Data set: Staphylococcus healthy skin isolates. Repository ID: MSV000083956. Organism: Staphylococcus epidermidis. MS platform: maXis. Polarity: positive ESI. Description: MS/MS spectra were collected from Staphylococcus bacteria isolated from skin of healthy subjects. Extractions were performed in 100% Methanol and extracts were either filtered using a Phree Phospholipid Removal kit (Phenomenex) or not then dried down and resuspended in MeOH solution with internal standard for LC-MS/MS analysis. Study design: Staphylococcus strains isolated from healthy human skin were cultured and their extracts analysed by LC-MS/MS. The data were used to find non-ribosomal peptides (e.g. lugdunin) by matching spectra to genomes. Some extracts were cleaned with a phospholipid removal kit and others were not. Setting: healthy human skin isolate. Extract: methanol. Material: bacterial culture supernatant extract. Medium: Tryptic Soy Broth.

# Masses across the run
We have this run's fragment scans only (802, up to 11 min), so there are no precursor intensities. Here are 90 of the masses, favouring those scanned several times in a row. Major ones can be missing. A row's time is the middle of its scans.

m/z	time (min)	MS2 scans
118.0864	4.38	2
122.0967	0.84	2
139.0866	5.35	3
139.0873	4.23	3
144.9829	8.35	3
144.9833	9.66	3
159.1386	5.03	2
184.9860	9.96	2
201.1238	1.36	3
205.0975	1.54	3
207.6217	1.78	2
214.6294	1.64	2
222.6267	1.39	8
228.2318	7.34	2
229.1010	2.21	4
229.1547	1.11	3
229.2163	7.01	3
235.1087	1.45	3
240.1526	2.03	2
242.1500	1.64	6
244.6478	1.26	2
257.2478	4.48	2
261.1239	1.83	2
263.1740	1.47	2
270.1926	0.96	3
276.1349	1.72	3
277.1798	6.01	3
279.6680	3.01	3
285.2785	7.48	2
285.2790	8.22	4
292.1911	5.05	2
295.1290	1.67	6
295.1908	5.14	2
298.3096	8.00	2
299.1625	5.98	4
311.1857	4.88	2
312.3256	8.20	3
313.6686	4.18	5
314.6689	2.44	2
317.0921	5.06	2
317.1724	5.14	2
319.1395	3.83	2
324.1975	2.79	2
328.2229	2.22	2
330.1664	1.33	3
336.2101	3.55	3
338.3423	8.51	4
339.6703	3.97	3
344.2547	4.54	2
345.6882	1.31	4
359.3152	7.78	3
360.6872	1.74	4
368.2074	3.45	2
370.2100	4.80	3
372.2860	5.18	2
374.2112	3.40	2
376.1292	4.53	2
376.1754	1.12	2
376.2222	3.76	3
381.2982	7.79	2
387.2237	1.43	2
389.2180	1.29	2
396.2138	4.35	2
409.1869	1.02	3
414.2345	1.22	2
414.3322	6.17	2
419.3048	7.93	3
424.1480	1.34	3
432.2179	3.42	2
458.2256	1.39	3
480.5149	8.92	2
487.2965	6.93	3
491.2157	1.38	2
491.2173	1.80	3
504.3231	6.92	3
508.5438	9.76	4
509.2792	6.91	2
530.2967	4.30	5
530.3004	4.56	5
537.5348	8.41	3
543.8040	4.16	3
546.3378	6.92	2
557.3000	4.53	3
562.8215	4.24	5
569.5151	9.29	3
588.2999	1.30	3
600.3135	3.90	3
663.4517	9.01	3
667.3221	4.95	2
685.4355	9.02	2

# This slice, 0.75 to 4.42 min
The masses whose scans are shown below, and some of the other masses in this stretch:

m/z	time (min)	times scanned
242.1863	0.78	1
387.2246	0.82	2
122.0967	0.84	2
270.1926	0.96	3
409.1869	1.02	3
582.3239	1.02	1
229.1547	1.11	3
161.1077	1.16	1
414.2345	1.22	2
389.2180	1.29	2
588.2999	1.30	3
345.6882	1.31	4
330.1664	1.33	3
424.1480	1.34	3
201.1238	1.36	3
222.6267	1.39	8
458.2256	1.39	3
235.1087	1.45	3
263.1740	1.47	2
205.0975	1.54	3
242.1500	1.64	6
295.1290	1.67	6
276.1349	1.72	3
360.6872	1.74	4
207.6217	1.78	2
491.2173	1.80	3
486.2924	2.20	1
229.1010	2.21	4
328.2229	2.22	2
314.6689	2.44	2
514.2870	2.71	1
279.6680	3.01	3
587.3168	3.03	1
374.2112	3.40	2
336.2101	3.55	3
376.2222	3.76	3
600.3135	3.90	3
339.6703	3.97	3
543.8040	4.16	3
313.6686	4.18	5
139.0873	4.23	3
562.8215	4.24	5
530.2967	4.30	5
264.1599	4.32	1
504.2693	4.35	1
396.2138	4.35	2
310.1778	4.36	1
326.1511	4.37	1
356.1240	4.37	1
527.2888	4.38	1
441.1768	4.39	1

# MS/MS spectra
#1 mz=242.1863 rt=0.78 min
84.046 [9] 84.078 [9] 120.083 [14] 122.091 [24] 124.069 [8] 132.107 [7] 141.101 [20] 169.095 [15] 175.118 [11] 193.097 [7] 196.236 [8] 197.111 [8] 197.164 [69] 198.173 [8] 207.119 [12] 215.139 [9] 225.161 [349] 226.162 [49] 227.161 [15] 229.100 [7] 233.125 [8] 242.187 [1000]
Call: Composition C12H24N3O2+; not identified further. Confidence 0.96.
Structure candidates for C12H23N3O2 [M+H]+, most likely first:
- 3-(4-aminobutyl)-6-(2-methylpropyl)piperazine-2,5-dione, CC(C)CC1NC(=O)C(CCCCN)NC1=O: 0.40
- 3-(4-aminobutyl)-6-[(2S)-butan-2-yl]piperazine-2,5-dione, CCC(C)C1NC(=O)C(CCCCN)NC1=O (in silico): 0.10
- not listed: 0.50

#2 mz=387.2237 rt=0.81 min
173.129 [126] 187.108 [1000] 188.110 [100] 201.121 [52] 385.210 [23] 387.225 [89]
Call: Likely formula C17H30N4O6 ([M+H]+, ion C17H31N4O6+). Confidence 0.99.
Structure candidates for C17H30N4O6 [M+H]+, most likely first:
- CC(C)C(NC(=O)C(N)C(C)O)C(=O)N1CCCC1C(=O)N(C)CC(=O)O: 0.08
- CCC(C)C(NC(=O)C(N)CO)C(=O)N1CCCC1C(=O)NC(C)C(=O)O (in silico): 0.05
- CC(C)CC(NC(=O)C(N)CO)C(=O)N1CCCC1C(=O)NC(C)C(=O)O (in silico): 0.05
- CC(NC(=O)C1CCCN1C(=O)C(NC(=O)C(N)C(C)O)C(C)C)C(=O)O (in silico): 0.04
- not listed: 0.78

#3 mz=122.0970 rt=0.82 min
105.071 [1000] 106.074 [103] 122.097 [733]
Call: Composition C8H12N+; not identified further. Confidence 1.00. Class: Benzene and substituted derivatives.

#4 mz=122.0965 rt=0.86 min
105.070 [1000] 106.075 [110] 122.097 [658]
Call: Composition C8H12N+; not identified further. Confidence 1.00. Class: Benzene and substituted derivatives.

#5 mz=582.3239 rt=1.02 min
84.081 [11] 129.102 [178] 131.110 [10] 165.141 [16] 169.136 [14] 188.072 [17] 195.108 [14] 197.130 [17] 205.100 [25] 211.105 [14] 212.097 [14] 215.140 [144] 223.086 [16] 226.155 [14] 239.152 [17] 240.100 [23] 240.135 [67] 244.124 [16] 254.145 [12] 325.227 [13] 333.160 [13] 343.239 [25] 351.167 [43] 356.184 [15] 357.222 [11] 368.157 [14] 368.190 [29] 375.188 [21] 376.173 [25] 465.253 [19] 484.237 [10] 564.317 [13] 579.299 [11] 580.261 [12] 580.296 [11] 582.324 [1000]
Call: Likely formula C26H43N7O8 ([M+H]+, ion C26H44N7O8+). Confidence 0.92.
Structure candidates for C26H43N7O8 [M+H]+, most likely first:
- CC(C)C(NC(=O)C1CCCN1C(=O)C(CCCCN)NC(=O)C(CCC(N)=O)NC(=O)C1CCC(=O)N1)C(=O)O (in silico): 0.17
- not listed: 0.83

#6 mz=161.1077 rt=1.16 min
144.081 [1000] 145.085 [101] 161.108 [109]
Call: Likely formula C10H12N2 ([M+H]+, ion C10H13N2+). Confidence 0.91.

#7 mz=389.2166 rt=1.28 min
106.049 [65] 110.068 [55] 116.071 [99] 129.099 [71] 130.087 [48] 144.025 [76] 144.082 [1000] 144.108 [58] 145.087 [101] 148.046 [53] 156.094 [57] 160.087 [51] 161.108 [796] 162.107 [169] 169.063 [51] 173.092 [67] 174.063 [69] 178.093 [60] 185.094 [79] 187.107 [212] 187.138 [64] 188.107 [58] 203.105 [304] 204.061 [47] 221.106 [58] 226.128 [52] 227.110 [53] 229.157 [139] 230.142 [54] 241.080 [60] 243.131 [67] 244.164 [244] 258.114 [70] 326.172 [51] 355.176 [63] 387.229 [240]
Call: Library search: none. Formula: undetermined. By mass alone: 116.071 C5H10NO2+, 106.049 C3H8NO3+.

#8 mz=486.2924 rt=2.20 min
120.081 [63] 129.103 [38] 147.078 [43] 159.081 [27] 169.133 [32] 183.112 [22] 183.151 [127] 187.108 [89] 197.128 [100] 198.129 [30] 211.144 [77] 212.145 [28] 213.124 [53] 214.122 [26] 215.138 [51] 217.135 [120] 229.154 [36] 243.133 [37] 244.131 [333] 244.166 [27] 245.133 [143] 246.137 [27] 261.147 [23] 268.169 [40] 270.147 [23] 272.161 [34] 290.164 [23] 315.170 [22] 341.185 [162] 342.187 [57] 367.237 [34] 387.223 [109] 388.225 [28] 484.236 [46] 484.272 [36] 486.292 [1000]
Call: Likely formula C22H39N5O7 ([M+H]+, ion C22H40N5O7+). Confidence 0.70.

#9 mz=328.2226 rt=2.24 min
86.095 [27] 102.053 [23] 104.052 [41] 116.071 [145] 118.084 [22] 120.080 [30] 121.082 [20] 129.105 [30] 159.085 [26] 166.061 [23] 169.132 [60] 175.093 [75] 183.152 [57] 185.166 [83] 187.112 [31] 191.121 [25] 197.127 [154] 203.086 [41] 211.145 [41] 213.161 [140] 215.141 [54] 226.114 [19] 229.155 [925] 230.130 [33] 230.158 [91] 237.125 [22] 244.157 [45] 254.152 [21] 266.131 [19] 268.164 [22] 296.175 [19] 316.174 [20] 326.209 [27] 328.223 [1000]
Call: Likely formula C16H29N3O4 ([M+H]+, ion C16H30N3O4+). Confidence 0.95.
Structure candidates for C16H29N3O4 [M+H]+, most likely first:
- Val-Leu-Pro, CC(C)CC(NC(=O)C(N)C(C)C)C(=O)N1CCCC1C(=O)O: 0.06
- Diprotin B, CC(C)CC(NC(=O)C1CCCN1C(=O)C(N)C(C)C)C(=O)O: 0.05
- Ile-Val-Pro, CCC(C)C(N)C(=O)NC(C(=O)N1CCCC1C(=O)O)C(C)C: 0.03
- not listed: 0.86

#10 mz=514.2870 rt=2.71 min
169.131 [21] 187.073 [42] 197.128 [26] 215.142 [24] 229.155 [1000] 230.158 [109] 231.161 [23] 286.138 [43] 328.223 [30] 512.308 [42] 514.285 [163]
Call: Likely formula C23H39N5O8 ([M+H]+, ion C23H40N5O8+). Confidence 0.92.

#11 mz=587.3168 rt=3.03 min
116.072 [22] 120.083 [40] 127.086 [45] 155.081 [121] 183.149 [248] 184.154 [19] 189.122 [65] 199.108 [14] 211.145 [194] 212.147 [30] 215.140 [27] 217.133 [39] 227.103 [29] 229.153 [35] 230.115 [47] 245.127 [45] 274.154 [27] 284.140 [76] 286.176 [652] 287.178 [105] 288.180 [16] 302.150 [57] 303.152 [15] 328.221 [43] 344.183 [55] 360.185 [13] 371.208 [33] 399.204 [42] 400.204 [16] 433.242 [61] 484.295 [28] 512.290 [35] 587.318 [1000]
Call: Likely formula C29H42N6O7 ([M+H]+, ion C29H43N6O7+). Confidence 0.96. Class: Polypeptides.
Structure candidates for C29H42N6O7 [M+H]+, most likely first:
- CC(C)CC(NC(=O)C1CCCN1C(=O)C(Cc1ccccc1)NC(=O)C1CCCN1C(=O)CN)C(=O)NCC(=O)O (in silico): 0.13
- CCC(C)C(NC(=O)C1CCCN1C(=O)C(Cc1ccccc1)NC(=O)C1CCCN1C(=O)CN)C(=O)NCC(=O)O (in silico): 0.06
- not listed: 0.81

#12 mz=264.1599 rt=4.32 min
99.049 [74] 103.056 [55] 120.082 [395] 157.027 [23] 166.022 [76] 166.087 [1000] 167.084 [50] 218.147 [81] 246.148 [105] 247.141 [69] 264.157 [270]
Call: Tentatively Phe-C6:0, CCCCCC(=O)NC(Cc1ccccc1)C(=O)O (C15H21NO3, [M+H]+). Confidence 0.62. Class: Carboxylic acids and derivatives.
Structure candidates for C15H21NO3 [M+H]+, most likely first:
- Phe-C6:0, CCCCCC(=O)NC(Cc1ccccc1)C(=O)O: 0.62
- 2-(4-methylpentanoylamino)-3-phenylpropanoic acid, CC(C)CCC(=O)NC(Cc1ccccc1)C(=O)O: 0.07
- not listed: 0.31

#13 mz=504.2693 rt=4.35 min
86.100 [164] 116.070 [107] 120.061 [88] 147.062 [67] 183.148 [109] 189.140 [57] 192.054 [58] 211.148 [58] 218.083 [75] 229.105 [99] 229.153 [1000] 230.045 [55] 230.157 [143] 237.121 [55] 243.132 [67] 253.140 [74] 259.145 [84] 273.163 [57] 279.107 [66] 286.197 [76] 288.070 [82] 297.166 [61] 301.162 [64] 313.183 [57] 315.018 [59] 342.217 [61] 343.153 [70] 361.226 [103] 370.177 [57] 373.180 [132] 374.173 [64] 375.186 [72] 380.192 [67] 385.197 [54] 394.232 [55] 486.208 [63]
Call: Ion formula probably C26H38N3O7+. Confidence 0.59.

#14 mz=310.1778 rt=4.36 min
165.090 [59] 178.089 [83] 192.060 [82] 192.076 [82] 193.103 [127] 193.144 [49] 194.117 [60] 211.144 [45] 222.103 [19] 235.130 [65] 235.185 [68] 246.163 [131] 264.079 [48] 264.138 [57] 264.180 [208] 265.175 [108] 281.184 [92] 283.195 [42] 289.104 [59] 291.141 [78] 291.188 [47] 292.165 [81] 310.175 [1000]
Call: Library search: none. Tentative formulas, best first: C13H29NO5P+, score 0.65. The first would be C13H28NO5P as [M+H]+. Mass differences fit H2O to 292.165, C2H6O to 264.138, CH2O2 + H2O to 246.163.

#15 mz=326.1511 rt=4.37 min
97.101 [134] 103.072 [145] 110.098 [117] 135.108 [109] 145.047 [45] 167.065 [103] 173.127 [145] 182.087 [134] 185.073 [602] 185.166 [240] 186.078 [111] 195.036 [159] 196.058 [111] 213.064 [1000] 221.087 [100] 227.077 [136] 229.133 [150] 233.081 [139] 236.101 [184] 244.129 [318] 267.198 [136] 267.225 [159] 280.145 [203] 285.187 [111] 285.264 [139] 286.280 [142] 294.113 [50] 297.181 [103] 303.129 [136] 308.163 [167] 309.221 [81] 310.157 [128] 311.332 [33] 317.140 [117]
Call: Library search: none. Formula: undetermined. Mass differences fit CH2O2 to 280.145. By mass alone: 110.098 C7H12N+, 97.101 C7H13+.

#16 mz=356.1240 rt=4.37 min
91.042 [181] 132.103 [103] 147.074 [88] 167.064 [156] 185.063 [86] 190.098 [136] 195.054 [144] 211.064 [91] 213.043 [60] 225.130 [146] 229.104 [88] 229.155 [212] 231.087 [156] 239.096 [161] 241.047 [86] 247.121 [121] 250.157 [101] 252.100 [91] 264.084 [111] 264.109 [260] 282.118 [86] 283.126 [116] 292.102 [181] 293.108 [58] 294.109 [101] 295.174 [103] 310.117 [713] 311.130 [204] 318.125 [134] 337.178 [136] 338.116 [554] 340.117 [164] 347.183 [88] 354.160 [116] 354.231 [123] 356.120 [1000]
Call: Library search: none. Formula: undetermined. Mass differences fit H2O to 338.116, CH2O2 to 310.117. By mass alone: 147.074 C5H11N2O3+, 132.103 C6H14NO2+.

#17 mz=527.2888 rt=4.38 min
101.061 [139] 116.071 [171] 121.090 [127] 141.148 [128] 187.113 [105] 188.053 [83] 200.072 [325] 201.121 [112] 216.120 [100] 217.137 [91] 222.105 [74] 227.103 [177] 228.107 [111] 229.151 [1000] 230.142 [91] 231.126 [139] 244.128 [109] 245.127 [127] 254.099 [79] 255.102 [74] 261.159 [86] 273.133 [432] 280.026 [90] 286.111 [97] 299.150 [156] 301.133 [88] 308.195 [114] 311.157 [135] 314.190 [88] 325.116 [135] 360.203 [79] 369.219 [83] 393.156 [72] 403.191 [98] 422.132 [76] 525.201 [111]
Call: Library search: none. Formula: undetermined. By mass alone: 116.071 C5H10NO2+, 101.061 C5H9O2+.

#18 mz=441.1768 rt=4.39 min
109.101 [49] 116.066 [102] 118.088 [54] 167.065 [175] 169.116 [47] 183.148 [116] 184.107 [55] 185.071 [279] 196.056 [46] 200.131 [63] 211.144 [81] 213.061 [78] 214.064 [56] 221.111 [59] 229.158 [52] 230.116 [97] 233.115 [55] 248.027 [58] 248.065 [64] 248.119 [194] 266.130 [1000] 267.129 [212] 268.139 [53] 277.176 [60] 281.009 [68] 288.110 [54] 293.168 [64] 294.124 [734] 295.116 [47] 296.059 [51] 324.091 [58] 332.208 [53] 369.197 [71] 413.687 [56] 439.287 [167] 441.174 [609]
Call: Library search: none. Tentative formulas, best first: C22H25N4O6+, score 0.12. By mass alone: 118.088 C5H12NO2+.

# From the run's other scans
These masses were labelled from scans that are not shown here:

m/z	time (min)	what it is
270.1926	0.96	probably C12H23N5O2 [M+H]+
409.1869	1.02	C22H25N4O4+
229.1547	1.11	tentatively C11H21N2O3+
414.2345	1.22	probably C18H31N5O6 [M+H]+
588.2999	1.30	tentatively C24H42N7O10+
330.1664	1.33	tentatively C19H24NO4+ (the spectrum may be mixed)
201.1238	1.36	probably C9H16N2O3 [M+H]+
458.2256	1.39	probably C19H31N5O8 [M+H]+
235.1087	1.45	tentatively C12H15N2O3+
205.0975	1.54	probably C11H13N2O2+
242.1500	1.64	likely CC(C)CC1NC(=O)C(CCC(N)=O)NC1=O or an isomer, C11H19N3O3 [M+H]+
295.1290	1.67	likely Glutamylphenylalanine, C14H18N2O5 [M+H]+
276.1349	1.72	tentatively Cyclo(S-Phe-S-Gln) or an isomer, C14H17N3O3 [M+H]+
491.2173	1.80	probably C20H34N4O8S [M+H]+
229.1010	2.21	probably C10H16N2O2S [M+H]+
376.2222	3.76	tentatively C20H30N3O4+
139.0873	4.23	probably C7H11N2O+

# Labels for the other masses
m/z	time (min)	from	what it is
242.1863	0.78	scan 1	C12H24N3O2+
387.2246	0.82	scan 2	probably C17H30N4O6 [M+H]+
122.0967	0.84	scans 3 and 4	C8H12N+
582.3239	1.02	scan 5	probably C26H43N7O8 [M+H]+
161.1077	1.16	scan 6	probably C10H12N2 [M+H]+
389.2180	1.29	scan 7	unassigned
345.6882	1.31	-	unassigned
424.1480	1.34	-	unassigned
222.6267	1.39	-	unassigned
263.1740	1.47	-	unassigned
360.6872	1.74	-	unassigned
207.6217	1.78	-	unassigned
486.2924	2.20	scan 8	probably C22H39N5O7 [M+H]+
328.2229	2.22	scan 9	probably C16H29N3O4 [M+H]+
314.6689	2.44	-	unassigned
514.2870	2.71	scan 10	probably C23H39N5O8 [M+H]+
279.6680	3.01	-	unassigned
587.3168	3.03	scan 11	probably C29H42N6O7 [M+H]+
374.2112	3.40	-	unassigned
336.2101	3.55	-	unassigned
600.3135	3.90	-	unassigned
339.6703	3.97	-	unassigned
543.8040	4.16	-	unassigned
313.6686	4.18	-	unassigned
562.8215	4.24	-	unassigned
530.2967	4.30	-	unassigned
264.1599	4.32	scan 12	tentatively Phe-C6:0, C15H21NO3 [M+H]+
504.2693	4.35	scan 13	tentatively C26H38N3O7+
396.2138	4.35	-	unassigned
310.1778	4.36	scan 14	unassigned
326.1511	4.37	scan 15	unassigned
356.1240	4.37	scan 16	unassigned
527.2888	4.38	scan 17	unassigned
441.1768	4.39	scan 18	unassigned